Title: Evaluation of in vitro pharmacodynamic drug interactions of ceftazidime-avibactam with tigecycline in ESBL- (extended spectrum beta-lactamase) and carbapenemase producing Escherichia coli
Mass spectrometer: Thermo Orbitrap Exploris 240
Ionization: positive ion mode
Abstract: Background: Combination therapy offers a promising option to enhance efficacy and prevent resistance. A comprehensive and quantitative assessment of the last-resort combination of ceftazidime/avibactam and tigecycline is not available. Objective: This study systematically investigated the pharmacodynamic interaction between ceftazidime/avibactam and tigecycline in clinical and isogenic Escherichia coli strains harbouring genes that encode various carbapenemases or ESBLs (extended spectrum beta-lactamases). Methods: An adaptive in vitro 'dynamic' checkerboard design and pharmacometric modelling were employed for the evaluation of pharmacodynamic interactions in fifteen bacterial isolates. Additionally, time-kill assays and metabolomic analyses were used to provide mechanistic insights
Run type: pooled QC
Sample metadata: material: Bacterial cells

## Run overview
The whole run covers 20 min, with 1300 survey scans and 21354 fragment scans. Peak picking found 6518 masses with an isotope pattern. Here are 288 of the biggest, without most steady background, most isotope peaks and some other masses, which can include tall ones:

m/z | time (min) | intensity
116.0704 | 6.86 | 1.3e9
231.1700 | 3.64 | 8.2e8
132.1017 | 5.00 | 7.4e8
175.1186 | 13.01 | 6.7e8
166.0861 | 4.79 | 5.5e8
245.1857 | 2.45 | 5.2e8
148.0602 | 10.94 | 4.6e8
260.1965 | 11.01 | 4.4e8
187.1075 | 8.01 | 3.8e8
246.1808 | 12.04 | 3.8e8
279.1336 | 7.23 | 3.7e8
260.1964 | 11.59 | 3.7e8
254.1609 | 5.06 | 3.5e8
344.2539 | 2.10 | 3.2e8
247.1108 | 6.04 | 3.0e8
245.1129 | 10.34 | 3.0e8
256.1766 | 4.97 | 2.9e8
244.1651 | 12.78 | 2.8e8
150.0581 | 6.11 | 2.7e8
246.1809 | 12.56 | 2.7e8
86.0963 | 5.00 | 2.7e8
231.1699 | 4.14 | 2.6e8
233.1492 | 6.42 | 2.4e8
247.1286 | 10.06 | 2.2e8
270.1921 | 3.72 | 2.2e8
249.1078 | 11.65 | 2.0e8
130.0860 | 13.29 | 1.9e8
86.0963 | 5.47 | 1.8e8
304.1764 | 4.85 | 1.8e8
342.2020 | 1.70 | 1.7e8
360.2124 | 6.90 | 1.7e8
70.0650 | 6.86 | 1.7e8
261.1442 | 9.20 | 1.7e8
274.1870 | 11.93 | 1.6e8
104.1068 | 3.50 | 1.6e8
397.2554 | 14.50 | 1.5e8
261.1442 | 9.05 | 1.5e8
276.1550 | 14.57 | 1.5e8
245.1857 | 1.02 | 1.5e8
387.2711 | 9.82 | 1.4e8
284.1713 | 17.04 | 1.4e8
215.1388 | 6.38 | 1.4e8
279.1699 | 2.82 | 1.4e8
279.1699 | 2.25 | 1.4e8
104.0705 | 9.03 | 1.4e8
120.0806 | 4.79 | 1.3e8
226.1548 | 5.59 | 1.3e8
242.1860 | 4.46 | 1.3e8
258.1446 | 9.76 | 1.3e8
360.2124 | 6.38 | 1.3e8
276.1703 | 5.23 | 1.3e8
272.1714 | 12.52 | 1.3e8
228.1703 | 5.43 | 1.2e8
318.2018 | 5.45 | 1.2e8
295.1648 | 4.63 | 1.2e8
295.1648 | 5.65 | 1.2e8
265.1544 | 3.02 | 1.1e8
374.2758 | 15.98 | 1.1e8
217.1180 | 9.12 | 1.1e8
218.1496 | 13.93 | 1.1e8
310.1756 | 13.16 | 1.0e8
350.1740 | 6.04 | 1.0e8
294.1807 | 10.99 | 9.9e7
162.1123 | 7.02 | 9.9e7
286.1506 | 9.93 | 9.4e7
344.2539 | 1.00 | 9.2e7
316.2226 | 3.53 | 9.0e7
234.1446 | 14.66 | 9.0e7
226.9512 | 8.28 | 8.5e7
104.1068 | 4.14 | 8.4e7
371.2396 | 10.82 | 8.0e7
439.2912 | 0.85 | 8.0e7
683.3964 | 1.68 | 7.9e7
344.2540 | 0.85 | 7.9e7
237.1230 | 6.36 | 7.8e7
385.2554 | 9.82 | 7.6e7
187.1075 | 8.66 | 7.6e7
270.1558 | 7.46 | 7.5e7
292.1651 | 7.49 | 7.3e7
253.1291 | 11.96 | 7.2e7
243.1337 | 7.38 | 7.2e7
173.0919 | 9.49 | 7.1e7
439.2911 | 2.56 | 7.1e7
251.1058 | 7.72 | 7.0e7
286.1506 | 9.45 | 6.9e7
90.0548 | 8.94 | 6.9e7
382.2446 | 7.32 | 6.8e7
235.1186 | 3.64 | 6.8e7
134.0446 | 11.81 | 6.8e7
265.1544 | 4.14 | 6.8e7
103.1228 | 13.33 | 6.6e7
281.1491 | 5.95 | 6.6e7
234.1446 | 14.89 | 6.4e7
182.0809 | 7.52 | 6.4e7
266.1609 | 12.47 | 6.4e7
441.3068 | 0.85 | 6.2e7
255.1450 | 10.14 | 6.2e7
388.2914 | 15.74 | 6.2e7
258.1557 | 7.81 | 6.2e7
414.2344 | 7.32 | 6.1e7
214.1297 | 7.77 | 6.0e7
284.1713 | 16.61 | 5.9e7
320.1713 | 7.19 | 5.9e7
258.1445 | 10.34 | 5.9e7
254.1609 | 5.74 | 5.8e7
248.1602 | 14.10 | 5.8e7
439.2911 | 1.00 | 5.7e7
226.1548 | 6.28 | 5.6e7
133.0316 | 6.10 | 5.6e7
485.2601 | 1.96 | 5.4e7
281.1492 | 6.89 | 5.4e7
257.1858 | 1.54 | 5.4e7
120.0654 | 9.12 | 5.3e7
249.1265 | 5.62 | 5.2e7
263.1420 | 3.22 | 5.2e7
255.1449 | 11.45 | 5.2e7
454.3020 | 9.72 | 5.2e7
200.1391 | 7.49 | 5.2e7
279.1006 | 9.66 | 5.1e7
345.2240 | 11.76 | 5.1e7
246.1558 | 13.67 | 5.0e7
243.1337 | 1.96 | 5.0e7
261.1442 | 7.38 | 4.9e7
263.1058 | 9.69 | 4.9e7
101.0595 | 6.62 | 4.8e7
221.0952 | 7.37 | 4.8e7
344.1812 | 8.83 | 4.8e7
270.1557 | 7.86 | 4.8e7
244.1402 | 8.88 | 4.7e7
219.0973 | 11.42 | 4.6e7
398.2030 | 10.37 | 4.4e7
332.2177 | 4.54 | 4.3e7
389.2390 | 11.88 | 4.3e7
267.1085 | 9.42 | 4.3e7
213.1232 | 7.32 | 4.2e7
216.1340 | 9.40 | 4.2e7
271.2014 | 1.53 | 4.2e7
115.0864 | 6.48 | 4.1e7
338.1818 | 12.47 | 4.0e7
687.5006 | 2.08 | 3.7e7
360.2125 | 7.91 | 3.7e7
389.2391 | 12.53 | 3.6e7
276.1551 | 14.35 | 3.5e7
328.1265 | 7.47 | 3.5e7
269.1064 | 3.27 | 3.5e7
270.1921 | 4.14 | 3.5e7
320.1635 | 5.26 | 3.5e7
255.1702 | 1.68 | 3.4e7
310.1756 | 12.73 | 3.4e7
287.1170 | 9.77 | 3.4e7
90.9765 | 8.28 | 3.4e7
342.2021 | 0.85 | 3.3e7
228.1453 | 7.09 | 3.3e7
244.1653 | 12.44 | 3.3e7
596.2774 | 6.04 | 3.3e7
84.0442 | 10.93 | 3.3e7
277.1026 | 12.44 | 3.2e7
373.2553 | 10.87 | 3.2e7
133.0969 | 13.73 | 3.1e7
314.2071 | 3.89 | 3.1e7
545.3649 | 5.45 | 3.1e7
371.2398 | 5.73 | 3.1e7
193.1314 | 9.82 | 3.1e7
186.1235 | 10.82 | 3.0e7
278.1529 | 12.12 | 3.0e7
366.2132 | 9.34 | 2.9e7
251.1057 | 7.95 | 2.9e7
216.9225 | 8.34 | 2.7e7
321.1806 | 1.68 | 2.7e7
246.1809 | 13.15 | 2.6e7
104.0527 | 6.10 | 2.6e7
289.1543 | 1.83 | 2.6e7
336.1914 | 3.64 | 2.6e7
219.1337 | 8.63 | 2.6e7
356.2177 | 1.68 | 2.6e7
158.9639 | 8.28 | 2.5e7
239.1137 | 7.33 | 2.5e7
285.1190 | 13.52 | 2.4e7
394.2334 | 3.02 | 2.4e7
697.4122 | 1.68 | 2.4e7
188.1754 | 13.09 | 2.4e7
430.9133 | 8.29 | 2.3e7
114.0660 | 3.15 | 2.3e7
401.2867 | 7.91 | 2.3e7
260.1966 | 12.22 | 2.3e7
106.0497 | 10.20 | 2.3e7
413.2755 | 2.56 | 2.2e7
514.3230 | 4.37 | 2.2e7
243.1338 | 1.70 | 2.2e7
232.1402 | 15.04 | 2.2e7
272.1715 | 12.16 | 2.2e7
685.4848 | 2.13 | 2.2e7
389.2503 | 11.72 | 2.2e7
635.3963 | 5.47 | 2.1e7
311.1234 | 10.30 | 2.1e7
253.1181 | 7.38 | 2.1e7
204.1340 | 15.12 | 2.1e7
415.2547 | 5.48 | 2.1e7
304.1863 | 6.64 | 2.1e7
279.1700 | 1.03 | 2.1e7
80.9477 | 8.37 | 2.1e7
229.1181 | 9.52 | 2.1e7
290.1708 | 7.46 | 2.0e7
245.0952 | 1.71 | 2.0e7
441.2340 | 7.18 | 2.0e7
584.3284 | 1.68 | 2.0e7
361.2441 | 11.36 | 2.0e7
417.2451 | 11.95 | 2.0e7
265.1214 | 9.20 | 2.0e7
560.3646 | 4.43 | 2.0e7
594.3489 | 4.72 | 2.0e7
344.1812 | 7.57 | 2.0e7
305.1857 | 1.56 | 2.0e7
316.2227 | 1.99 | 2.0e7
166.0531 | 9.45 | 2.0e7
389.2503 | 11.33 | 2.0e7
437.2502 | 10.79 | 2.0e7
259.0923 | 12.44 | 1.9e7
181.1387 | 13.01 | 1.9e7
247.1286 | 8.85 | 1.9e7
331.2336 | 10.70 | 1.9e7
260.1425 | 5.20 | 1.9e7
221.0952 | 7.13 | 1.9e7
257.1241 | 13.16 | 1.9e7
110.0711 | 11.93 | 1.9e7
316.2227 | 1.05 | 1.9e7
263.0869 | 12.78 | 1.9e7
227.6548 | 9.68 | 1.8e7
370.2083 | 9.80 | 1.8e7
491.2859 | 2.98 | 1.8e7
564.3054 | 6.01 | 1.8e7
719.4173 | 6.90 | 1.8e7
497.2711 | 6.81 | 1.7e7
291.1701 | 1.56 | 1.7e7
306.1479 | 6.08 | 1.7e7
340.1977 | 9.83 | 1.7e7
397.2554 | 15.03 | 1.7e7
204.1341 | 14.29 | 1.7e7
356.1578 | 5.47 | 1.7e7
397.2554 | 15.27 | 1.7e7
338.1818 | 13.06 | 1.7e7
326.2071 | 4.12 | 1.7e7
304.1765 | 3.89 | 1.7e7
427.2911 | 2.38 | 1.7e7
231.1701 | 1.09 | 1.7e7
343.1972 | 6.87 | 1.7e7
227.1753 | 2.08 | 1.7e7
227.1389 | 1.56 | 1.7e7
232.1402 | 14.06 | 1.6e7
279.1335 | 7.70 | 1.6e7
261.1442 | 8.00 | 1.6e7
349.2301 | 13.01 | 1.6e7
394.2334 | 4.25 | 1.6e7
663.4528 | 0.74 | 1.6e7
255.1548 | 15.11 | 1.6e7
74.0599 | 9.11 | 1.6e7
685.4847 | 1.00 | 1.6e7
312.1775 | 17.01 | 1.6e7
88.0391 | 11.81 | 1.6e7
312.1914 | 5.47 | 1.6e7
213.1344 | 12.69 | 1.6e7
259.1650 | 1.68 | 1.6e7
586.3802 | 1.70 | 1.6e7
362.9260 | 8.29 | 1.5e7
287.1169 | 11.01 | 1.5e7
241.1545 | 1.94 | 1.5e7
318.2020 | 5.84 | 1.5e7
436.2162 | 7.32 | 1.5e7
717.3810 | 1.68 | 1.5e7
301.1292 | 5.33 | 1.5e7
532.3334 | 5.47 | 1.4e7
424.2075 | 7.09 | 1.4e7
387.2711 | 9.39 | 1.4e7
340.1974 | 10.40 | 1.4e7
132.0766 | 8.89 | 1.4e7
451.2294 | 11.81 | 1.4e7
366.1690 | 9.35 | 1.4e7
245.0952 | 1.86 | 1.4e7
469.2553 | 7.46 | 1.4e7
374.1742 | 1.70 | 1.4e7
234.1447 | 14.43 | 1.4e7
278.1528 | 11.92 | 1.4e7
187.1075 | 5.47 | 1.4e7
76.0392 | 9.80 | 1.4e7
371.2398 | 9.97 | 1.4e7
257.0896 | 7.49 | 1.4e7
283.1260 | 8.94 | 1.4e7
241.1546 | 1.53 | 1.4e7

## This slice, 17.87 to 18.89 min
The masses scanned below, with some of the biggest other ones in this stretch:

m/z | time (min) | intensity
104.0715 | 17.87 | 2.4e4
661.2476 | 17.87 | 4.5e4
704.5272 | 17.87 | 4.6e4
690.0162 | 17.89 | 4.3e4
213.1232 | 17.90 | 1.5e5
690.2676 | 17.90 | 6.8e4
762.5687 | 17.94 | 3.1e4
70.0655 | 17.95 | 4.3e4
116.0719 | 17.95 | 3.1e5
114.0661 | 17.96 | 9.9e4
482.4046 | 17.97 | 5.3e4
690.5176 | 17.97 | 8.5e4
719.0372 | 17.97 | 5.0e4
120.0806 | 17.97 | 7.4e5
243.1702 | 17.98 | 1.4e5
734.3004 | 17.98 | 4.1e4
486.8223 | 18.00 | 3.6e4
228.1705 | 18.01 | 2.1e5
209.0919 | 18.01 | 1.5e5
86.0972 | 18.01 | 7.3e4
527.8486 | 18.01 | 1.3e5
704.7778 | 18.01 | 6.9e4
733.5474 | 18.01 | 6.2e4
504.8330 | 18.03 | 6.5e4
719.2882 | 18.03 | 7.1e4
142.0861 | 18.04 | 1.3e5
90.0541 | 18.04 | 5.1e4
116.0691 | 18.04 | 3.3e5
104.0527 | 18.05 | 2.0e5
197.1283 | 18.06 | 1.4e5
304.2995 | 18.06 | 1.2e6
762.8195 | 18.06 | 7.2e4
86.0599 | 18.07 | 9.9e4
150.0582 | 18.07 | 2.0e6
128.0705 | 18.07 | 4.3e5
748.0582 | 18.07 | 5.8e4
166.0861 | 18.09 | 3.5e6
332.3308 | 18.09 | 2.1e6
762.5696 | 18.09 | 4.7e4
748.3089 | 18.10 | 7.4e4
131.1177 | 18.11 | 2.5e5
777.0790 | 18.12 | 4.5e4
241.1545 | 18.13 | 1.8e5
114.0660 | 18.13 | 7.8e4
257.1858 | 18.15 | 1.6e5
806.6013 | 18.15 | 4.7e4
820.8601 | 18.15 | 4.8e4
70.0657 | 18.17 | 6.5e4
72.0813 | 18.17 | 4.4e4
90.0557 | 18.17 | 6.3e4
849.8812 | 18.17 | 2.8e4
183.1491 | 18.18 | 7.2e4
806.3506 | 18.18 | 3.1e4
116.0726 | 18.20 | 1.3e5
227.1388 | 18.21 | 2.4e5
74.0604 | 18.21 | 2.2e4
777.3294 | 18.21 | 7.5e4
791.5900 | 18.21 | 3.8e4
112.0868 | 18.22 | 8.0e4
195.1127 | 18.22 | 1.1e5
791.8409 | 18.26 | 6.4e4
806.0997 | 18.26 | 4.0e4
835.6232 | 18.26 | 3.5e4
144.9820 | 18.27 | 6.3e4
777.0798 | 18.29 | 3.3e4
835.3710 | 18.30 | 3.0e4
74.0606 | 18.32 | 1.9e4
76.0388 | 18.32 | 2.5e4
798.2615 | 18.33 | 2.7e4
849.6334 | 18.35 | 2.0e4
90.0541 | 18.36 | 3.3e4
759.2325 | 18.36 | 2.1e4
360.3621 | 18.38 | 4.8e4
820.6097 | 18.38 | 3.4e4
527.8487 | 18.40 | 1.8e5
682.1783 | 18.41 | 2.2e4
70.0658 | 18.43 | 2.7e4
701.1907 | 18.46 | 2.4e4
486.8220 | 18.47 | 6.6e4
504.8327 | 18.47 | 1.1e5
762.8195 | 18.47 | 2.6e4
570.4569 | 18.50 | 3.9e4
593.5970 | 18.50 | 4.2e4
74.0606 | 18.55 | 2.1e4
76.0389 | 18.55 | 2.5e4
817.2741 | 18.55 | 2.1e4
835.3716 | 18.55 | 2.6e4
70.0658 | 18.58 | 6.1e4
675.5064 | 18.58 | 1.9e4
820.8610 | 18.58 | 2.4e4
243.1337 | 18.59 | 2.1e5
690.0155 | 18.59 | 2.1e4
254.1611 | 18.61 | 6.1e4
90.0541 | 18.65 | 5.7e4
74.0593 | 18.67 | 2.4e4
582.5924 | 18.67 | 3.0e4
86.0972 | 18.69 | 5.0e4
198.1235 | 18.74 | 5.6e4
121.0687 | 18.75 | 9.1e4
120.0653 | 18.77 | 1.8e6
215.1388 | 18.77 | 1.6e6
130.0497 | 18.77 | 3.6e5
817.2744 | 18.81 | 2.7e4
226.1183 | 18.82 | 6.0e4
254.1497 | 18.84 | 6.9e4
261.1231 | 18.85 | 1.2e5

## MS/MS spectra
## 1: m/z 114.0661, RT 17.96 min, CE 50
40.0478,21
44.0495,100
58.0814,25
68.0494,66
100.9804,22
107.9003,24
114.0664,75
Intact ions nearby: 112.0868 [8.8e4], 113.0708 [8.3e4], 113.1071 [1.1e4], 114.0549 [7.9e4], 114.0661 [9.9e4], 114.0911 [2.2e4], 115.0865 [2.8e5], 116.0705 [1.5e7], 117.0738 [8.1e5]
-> Likely formula C4H7N3O ([M+H]+, ion C4H8N3O+). The spectrum may be mixed.

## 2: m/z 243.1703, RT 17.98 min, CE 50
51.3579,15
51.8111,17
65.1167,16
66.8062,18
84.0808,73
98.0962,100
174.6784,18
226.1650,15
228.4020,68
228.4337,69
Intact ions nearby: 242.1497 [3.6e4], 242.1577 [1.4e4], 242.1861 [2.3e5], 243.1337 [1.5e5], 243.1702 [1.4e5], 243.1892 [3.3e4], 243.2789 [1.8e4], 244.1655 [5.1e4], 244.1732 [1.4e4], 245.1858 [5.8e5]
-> Best ion formula, uncertain: C12H23N2O3+. Some main peaks are unassigned, so the spectrum may be mixed. The spectrum may be mixed.

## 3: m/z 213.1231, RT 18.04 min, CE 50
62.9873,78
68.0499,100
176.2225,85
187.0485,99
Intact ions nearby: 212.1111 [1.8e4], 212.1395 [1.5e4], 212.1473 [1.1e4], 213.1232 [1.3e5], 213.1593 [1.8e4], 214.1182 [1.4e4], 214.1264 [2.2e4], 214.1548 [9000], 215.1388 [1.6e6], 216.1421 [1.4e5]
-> Best ion formula, uncertain: C10H17N2O3+. Some main peaks are unassigned, so the spectrum may be mixed.

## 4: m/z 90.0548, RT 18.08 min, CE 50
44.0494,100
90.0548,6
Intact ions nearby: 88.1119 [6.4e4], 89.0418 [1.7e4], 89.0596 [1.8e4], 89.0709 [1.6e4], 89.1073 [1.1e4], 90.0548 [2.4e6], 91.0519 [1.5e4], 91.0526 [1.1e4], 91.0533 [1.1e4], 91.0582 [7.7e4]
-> Composition C3H8NO2+; not identified further.
Chance of each structure for C3H7NO2 [M+H]+: Alanine, CC(N)C(=O)O 34% | none of these 66%
Assigned peaks: 90.0548: C3H8NO2+ (precursor) | 44.0494: C2H6N+

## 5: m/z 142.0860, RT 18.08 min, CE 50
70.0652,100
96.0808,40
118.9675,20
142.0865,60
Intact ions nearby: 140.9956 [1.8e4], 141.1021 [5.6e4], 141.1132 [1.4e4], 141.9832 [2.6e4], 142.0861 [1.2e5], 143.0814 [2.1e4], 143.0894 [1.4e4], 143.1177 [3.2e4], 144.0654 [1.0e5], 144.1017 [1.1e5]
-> Composition C7H12NO2+; not identified further.
Assigned peaks: 142.0865: C7H12NO2+ (precursor) | 96.0808: C6H10N+ | 70.0652: C4H8N+

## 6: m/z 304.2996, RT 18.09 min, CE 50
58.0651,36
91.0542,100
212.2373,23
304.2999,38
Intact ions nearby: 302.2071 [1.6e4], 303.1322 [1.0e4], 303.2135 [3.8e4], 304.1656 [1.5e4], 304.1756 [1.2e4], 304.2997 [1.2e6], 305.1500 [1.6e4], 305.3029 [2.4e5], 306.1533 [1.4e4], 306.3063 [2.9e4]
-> Benzododecinium, CCCCCCCCCCCC[N+](C)(C)Cc1ccccc1 or a close isomer (C21H38N, [M]+). Class: Benzene and substituted derivatives.
Assigned peaks: 304.2999: C21H38N+ (precursor) | 212.2373: C14H30N+ | 91.0542: C7H7+ | 58.0651: C3H8N+

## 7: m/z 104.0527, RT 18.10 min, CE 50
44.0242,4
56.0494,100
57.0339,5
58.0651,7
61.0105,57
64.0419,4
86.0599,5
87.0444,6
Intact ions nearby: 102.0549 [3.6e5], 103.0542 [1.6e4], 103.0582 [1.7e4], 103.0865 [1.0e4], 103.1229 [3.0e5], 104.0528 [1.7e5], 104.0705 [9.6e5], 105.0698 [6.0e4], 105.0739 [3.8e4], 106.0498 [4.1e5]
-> Composition C4H10NS+; not identified further. May be an in-source fragment.
Assigned peaks: 61.0105: C2H5S+ | 58.0651: C3H8N+ | 56.0494: C3H6N+

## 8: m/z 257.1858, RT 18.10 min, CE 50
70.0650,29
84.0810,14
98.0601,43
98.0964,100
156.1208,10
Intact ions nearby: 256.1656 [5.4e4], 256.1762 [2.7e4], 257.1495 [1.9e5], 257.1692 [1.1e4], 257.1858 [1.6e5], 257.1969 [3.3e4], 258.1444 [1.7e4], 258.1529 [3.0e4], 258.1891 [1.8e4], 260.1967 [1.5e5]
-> Composition C13H25N2O3+; not identified further.
Assigned peaks: 98.0964: C6H12N+ | 98.0601: C5H8NO+ | 84.0810: C5H10N+ | 70.0650: C4H8N+

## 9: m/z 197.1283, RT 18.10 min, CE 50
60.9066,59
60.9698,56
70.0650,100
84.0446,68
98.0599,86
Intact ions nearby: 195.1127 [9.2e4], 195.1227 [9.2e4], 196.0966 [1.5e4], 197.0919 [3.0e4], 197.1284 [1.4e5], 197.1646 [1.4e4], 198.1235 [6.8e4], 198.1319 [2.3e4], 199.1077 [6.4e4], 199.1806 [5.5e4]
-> Composition C10H17N2O2+; not identified further.
Assigned peaks: 98.0599: C5H8NO+ | 84.0446: C4H6NO+ | 70.0650: C4H8N+

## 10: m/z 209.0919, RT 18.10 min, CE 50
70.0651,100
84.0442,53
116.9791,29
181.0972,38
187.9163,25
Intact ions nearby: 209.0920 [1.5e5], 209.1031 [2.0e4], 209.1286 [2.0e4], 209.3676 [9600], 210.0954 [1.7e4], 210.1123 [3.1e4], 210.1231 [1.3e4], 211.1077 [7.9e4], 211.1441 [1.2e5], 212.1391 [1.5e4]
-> Composition C10H13N2O3+; not identified further. Class: Carboxylic acids and derivatives.
Chance of each structure for C10H14N2O4 [M+H-H2O]+: PyroGlu-Pro, O=C1CCC(C(=O)N2CCCC2C(=O)O)N1 15% | none of these 85%
Assigned peaks: 181.0972: C9H13N2O2+ | 84.0442: C4H6NO+ | 70.0651: C4H8N+

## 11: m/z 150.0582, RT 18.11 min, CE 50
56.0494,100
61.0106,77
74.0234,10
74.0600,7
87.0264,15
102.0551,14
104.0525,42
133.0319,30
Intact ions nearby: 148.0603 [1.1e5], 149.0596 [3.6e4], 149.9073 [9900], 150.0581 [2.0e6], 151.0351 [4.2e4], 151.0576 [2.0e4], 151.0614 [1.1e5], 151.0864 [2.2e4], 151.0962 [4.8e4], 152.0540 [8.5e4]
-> [M+H]+, C5H11NO2S, CSCCC(N)C(=O)O, Methionine [level 2] Regioisomers cannot be ruled out by MS2. (Organic acids and derivatives > Carboxylic acids and derivatives).
Assigned peaks: 133.0319: C5H9O2S+ | 104.0525: C4H10NS+ | 102.0551: C4H8NO2+ | 87.0264: C4H7S+ | 74.0600: C3H8NO+ | 74.0234: C2H4NO2+ | 61.0106: C2H5S+ | 56.0494: C3H6N+

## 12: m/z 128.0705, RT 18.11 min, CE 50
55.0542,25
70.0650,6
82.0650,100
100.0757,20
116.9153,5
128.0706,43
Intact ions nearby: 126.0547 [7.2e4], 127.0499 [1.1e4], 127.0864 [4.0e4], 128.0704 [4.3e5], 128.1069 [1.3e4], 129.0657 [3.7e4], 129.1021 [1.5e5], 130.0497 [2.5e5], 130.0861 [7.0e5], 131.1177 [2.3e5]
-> Composition C6H10NO2+; not identified further.
Chance of each structure: O=C(O)C1=NCCCC1 as [M+H]+ 31% | Isoguvacine, O=C(O)C1=CCNCC1 as [M+H]+ 7% | O=C(O)C1CCC(O)CN1 as [M+H-H2O]+ 4% | 4-Methylene-proline, C=C1CNC(C(=O)O)C1 as [M+H]+ 4% | none of these 54%
Assigned peaks: 128.0706: C6H10NO2+ (precursor) | 100.0757: C5H10NO+ | 82.0650: C5H8N+ | 70.0650: C4H8N+ | 55.0542: C4H7+

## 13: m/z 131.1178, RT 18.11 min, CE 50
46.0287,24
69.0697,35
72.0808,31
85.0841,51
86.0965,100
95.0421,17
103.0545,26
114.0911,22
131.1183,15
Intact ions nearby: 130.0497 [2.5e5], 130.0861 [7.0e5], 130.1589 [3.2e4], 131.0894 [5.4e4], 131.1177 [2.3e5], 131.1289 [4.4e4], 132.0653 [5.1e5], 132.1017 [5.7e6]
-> Likely formula C6H14N2O ([M+H]+, ion C6H15N2O+). Class: Carboxylic acids and derivatives.
Chance of each structure for C6H14N2O [M+H]+: N-(5-aminopentyl)formamide, NCCCCCNC=O 26% | none of these 74%
Assigned peaks: 131.1183: C6H15N2O+ (precursor) | 114.0911: C6H12NO+ | 86.0965: C5H12N+ | 72.0808: C4H10N+ | 69.0697: C5H9+ | 46.0287: CH4NO+

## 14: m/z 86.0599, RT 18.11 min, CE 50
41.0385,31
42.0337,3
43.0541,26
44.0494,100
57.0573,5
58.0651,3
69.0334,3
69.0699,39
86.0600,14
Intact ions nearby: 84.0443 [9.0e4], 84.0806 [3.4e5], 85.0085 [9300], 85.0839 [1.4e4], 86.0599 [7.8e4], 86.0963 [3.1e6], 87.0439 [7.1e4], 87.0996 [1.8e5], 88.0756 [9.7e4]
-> Likely formula C4H7NO ([M+H]+, ion C4H8NO+).
Chance of each structure for C4H7NO [M+H]+: pyrrolidin-3-one, O=C1CCNC1 10% | 2-methylazetidin-3-one, CC1NCC1=O 3% | none of these 87%
Assigned peaks: 86.0600: C4H8NO+ (precursor) | 44.0494: C2H6N+ | 43.0541: C3H7+ | 41.0385: C3H5+

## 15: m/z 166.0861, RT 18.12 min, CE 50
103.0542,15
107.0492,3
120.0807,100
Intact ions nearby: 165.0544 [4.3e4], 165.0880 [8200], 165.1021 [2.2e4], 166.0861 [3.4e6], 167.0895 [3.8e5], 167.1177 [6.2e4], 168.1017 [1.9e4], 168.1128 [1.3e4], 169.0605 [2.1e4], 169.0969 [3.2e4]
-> Putatively Phenylalanine (C9H11NO2, [M+H]+): NC(Cc1ccccc1)C(=O)O Isomers are not excluded.
Assigned peaks: 120.0807: C8H10N+ | 107.0492: C7H7O+ | 103.0542: C8H7+

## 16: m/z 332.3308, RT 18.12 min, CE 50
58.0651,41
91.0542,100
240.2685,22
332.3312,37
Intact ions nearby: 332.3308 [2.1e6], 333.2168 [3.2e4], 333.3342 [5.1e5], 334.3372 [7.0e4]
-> Composition C23H42N+; not identified further. Class: Benzene and substituted derivatives.
Assigned peaks: 332.3312: C23H42N+ (precursor) | 240.2685: C16H34N+ | 91.0542: C7H7+ | 58.0651: C3H8N+

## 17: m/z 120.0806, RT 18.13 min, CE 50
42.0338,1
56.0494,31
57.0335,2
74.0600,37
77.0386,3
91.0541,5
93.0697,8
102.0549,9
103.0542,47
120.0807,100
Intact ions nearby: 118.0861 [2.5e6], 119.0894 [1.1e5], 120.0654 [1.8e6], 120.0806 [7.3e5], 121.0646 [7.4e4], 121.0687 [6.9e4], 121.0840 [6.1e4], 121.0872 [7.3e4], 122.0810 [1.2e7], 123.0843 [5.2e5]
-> Composition C8H10N+; not identified further. May be an in-source fragment.
Assigned peaks: 120.0807: C8H10N+ (precursor) | 103.0542: C8H7+ | 93.0697: C7H9+ | 91.0541: C7H7+ | 77.0386: C6H5+ | 56.0494: C3H6N+

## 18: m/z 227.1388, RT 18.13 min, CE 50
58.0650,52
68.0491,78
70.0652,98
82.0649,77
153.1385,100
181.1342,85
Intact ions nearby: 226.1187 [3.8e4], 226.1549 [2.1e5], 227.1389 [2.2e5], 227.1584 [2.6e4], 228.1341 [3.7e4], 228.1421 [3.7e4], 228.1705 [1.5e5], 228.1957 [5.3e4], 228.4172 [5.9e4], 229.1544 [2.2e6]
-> Likely formula C11H18N2O3 ([M+H]+, ion C11H19N2O3+).
Assigned peaks: 181.1342: C10H17N2O+ | 153.1385: C9H17N2+ | 82.0649: C5H8N+ | 70.0652: C4H8N+ | 68.0491: C4H6N+ | 58.0650: C3H8N+

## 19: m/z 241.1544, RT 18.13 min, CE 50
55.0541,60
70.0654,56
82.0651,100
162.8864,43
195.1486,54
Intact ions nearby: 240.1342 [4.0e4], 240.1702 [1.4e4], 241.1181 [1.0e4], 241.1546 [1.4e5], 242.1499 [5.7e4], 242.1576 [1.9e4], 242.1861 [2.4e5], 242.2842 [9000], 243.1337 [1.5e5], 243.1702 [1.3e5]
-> Likely formula C12H20N2O3 ([M+H]+, ion C12H21N2O3+). Class: Carboxylic acids and derivatives.
Assigned peaks: 195.1486: C11H19N2O+ | 82.0651: C5H8N+ | 70.0654: C4H8N+ | 55.0541: C4H7+

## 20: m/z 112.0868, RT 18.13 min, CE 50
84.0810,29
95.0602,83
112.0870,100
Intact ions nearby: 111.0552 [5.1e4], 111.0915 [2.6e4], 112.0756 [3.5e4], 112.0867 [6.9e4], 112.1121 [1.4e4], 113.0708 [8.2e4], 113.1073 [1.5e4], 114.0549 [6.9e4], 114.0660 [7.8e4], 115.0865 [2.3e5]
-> Likely formula C5H9N3 ([M+H]+, ion C5H10N3+).
Chance of each structure for C5H9N3 [M+H]+: Histamine, NCCc1c[nH]cn1 15% | none of these 85%
Assigned peaks: 112.0870: C5H10N3+ (precursor) | 95.0602: C5H7N2+

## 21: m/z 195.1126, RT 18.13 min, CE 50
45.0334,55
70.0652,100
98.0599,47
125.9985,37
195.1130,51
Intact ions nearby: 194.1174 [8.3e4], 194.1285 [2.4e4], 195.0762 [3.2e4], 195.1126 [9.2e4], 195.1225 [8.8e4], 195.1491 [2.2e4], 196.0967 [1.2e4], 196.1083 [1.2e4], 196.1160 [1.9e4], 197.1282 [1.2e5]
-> Likely formula C10H14N2O2 ([M+H]+, ion C10H15N2O2+). Class: Carboxylic acids and derivatives.
Chance of each structure for C10H14N2O2 [M+H]+: O=C1C2CCCN2C(=O)C2CCCN12 44% | none of these 56%
Assigned peaks: 195.1130: C10H15N2O2+ (precursor) | 98.0599: C5H8NO+ | 70.0652: C4H8N+ | 45.0334: C2H5O+

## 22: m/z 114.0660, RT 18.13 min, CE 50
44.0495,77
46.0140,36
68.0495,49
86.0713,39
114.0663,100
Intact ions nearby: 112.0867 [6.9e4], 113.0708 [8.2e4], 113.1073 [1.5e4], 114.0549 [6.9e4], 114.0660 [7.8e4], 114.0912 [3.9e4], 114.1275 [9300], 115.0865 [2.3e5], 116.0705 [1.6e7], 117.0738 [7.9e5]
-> Likely formula C4H7N3O ([M+H]+, ion C4H8N3O+).
Assigned peaks: 114.0663: C4H8N3O+ (precursor) | 86.0713: C3H8N3+ | 44.0495: C2H6N+

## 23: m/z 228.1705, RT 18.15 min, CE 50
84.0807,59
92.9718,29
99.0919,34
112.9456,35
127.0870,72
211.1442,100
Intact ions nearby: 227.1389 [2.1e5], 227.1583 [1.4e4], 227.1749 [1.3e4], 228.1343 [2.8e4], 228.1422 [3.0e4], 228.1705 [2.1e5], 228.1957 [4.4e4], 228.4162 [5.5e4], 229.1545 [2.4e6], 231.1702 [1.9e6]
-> Composition C11H22N3O2+; not identified further.
Assigned peaks: 211.1442: C11H19N2O2+ | 127.0870: C6H11N2O+ | 99.0919: C5H11N2+ | 84.0807: C5H10N+

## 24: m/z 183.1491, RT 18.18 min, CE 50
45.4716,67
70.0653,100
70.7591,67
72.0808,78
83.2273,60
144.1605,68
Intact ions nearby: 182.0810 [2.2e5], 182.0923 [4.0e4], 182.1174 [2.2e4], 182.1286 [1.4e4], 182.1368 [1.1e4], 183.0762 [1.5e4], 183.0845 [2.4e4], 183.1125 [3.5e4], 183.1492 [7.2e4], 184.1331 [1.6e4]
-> Likely formula C10H18N2O ([M+H]+, ion C10H19N2O+). Some main peaks are unassigned, so the spectrum may be mixed. The spectrum may be mixed.

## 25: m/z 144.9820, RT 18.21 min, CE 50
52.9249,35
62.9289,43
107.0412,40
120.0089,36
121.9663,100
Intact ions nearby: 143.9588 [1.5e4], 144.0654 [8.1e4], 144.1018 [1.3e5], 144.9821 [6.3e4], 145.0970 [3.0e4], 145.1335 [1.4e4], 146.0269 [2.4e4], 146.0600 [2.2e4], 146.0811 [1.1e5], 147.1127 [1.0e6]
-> Reads as inorganic or metal-containing ion.

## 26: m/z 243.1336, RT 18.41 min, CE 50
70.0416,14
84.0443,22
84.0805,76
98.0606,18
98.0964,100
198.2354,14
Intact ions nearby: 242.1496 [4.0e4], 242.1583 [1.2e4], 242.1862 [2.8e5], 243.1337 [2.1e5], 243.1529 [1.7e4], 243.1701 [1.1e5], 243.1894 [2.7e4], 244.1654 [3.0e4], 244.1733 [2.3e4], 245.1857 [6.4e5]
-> Best ion formula, uncertain: C11H19N2O4+.
Assigned peaks: 98.0964: C6H12N+ | 98.0606: C5H8NO+ | 84.0805: C5H10N+ | 84.0443: C4H6NO+

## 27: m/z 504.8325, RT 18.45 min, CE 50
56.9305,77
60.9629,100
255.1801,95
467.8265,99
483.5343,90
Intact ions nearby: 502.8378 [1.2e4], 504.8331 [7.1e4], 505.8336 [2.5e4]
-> Reads as inorganic or metal-containing ion.

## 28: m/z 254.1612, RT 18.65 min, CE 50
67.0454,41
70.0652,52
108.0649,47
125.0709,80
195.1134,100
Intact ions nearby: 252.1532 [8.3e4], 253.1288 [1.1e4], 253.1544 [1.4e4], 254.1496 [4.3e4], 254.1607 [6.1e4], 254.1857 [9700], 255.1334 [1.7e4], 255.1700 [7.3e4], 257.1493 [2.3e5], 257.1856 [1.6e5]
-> Best ion formula, uncertain: C11H20N5O2+. The call may need more than this one scan.
Chance of each structure for C11H19N5O2 [M+H]+: Verpacamide A, NC(N)=NCCCC1NC(=O)C2CCCN2C1=O 41% | none of these 59%
Assigned peaks: 195.1134: C10H15N2O2+ | 125.0709: C6H9N2O+ | 70.0652: C4H8N+

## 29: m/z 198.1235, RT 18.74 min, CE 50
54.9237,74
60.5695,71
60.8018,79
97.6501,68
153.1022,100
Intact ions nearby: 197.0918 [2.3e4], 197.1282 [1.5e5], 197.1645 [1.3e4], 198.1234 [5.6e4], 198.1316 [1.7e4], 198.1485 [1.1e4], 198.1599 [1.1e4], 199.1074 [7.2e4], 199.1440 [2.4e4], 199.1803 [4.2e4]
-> Composition C9H16N3O2+; not identified further. A better scan would help confirm this. Some main peaks are unassigned, so the spectrum may be mixed.

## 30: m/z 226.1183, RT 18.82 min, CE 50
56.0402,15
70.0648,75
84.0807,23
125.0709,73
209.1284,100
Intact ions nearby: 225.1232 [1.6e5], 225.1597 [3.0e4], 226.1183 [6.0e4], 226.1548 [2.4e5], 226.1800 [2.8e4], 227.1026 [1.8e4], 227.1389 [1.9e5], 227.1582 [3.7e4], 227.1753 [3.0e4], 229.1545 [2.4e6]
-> Composition C10H16N3O3+; not identified further. This ion alone may not settle the call. The spectrum may be mixed.
Assigned peaks: 125.0709: C6H9N2O+ | 84.0807: C5H10N+ | 70.0648: C4H8N+

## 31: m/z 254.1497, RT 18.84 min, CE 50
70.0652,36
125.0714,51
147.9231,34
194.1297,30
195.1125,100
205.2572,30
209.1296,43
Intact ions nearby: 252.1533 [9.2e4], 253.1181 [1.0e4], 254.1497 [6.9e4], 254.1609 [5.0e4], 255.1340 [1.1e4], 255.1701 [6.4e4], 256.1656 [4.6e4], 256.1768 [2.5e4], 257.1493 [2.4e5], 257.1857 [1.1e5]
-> Best ion formula, uncertain: C12H20N3O3+.
Assigned peaks: 195.1125: C10H15N2O2+ | 125.0714: C6H9N2O+ | 70.0652: C4H8N+

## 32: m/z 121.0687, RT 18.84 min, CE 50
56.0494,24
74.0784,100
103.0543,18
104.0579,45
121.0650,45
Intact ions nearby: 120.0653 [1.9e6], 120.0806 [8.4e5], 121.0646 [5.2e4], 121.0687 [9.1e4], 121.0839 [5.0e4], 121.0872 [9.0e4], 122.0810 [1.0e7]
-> Composition C4H10NO3+; not identified further. What was isolated is the M+1 isotope of that ion. The spectrum may be mixed.

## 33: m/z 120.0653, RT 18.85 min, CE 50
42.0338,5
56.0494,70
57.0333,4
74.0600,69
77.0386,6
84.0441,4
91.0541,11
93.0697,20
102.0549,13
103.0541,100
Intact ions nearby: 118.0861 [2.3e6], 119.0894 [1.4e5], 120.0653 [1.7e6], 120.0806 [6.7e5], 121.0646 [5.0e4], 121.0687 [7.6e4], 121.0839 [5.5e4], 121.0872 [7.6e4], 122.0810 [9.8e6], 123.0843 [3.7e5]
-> Composition C4H10NO3+; not identified further.
Assigned peaks: 102.0549: C4H8NO2+ | 74.0600: C3H8NO+ | 56.0494: C3H6N+ | 42.0338: C2H4N+

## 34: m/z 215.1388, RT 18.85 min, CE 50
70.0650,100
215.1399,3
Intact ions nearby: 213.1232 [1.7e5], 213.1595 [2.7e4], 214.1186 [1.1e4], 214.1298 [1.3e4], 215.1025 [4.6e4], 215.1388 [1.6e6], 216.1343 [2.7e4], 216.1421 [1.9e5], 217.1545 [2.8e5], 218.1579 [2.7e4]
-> Likely H-Pro-Val-OH, CC(C)C(NC(=O)C1CCCN1)C(=O)O or a close isomer (C10H18N2O3, [M+H]+). Class: Carboxylic acids and derivatives.
Assigned peaks: 215.1399: C10H19N2O3+ (precursor) | 70.0650: C4H8N+

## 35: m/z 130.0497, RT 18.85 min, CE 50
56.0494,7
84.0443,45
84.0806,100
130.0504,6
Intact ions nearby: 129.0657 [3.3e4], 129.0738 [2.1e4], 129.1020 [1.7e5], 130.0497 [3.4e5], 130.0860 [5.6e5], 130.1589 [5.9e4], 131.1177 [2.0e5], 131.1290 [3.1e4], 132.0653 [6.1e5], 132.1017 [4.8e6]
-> Composition C5H8NO3+; not identified further. Some main peaks are unassigned, so the spectrum may be mixed. The spectrum may be mixed.

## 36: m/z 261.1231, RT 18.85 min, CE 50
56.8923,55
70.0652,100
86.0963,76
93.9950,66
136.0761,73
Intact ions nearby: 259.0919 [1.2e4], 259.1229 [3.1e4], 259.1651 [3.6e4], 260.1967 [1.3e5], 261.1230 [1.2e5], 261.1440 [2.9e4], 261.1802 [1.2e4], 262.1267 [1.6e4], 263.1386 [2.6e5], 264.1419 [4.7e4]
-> Tentatively cyclo(tyrosyl-prolyl), O=C1NC(Cc2ccc(O)cc2)C(=O)N2CCCC12 or a related isomer (C14H16N2O3, [M+H]+).
Chance of each structure for C14H16N2O3 [M+H]+: cyclo(tyrosyl-prolyl), O=C1NC(Cc2ccc(O)cc2)C(=O)N2CCCC12 37% | none of these 63%
Assigned peaks: 136.0761: C8H10NO+ | 86.0963: C5H12N+ | 70.0652: C4H8N+

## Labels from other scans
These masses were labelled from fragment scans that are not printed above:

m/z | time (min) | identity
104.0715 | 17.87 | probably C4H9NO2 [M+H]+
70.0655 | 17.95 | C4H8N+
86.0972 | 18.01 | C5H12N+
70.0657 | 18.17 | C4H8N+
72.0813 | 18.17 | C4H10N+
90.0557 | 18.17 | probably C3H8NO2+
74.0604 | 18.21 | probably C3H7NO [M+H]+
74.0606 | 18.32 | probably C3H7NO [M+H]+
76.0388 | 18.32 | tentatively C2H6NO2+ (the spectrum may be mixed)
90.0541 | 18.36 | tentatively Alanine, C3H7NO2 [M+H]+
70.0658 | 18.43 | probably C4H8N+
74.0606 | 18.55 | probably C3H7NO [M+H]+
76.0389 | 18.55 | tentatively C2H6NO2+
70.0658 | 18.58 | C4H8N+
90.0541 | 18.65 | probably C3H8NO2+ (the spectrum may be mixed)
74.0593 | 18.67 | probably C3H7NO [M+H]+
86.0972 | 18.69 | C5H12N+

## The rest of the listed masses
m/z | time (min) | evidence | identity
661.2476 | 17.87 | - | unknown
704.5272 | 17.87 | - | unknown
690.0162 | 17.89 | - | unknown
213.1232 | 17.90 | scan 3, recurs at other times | tentatively C10H17N2O3+ (the spectrum may be mixed) (perhaps background, or a peak's tail)
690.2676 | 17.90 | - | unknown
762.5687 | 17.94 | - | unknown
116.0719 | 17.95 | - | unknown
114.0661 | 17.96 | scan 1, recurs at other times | probably C4H7N3O [M+H]+ (the spectrum may be mixed) (perhaps background, or a peak's tail)
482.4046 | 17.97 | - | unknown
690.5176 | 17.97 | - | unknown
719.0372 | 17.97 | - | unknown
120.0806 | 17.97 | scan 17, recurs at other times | C8H10N+ (perhaps background, or a peak's tail)
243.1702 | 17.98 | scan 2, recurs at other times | tentatively C12H23N2O3+ (the spectrum may be mixed) (perhaps background, or a peak's tail)
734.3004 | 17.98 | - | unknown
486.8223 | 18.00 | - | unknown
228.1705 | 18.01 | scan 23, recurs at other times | C11H22N3O2+ (perhaps background, or a peak's tail)
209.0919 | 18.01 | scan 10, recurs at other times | C10H13N2O3+ (perhaps background, or a peak's tail)
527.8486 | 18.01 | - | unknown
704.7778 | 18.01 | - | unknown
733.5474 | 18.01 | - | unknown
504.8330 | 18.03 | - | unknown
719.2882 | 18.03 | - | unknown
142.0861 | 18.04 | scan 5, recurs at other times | C7H12NO2+ (perhaps background, or a peak's tail)
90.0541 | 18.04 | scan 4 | C3H8NO2+
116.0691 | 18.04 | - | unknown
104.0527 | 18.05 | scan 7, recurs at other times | C4H10NS+ (perhaps background, or a peak's tail)
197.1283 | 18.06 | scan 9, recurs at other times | C10H17N2O2+ (perhaps background, or a peak's tail)
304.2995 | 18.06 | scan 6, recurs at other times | Benzododecinium or an isomer, C21H38N [M]+, usually a lab contaminant (perhaps background, or a peak's tail)
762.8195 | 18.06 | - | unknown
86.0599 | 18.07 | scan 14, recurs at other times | probably C4H7NO [M+H]+ (perhaps background, or a peak's tail)
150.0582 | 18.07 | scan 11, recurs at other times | putatively Methionine, C5H11NO2S [M+H]+ (perhaps background, or a peak's tail)
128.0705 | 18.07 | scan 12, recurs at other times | C6H10NO2+ (perhaps background, or a peak's tail)
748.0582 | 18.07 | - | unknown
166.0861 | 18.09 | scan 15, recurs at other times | putatively Phenylalanine, C9H11NO2 [M+H]+ (perhaps background, or a peak's tail)
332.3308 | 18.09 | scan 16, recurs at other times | C23H42N+ (perhaps background, or a peak's tail)
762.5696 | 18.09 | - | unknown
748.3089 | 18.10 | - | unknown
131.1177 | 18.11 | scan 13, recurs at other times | probably C6H14N2O [M+H]+ (perhaps background, or a peak's tail)
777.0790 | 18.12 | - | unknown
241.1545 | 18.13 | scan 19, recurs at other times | probably C12H20N2O3 [M+H]+ (perhaps background, or a peak's tail)
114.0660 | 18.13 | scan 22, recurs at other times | probably C4H7N3O [M+H]+ (perhaps background, or a peak's tail)
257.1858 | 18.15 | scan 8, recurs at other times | C13H25N2O3+ (perhaps background, or a peak's tail)
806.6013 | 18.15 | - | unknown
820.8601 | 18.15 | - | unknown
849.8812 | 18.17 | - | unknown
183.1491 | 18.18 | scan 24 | probably C10H18N2O [M+H]+ (the spectrum may be mixed)
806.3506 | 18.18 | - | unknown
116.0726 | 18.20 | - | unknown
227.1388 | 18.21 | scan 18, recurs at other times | probably C11H18N2O3 [M+H]+ (perhaps background, or a peak's tail)
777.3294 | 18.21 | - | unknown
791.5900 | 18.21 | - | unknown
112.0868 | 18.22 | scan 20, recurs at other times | probably C5H9N3 [M+H]+ (perhaps background, or a peak's tail)
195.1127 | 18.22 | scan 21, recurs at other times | probably C10H14N2O2 [M+H]+ (perhaps background, or a peak's tail)
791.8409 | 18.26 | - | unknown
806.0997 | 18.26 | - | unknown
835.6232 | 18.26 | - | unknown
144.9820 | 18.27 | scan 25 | probably an inorganic or metal-containing ion
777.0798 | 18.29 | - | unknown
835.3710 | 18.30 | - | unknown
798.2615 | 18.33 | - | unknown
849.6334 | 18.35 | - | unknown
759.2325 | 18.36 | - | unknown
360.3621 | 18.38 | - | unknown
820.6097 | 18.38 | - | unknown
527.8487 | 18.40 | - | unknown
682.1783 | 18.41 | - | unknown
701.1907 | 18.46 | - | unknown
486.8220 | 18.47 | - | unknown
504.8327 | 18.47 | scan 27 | probably an inorganic or metal-containing ion
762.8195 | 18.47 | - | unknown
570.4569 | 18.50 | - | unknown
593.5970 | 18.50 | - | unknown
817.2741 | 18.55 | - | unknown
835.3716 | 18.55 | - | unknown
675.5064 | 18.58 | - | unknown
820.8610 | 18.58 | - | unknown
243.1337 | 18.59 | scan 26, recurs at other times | tentatively C11H19N2O4+ (perhaps background, or a peak's tail)
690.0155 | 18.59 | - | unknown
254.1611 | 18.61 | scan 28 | tentatively C11H20N5O2+
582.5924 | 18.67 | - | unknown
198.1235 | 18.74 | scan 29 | probably C9H16N3O2+ (the spectrum may be mixed)
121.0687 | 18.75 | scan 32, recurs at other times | perhaps an isotope peak of C4H10NO3+ (perhaps background, or a peak's tail)
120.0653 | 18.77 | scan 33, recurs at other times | C4H10NO3+ (perhaps background, or a peak's tail)
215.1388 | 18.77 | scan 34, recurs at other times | likely H-Pro-Val-OH or an isomer, C10H18N2O3 [M+H]+ (perhaps background, or a peak's tail)
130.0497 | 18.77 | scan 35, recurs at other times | probably C5H8NO3+ (the spectrum may be mixed) (perhaps background, or a peak's tail)
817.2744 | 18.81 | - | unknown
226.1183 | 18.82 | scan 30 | probably C10H16N3O3+ (the spectrum may be mixed)
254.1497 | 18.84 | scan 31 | tentatively C12H20N3O3+
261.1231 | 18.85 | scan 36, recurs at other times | tentatively cyclo(tyrosyl-prolyl) or an isomer, C14H16N2O3 [M+H]+ (perhaps background, or a peak's tail)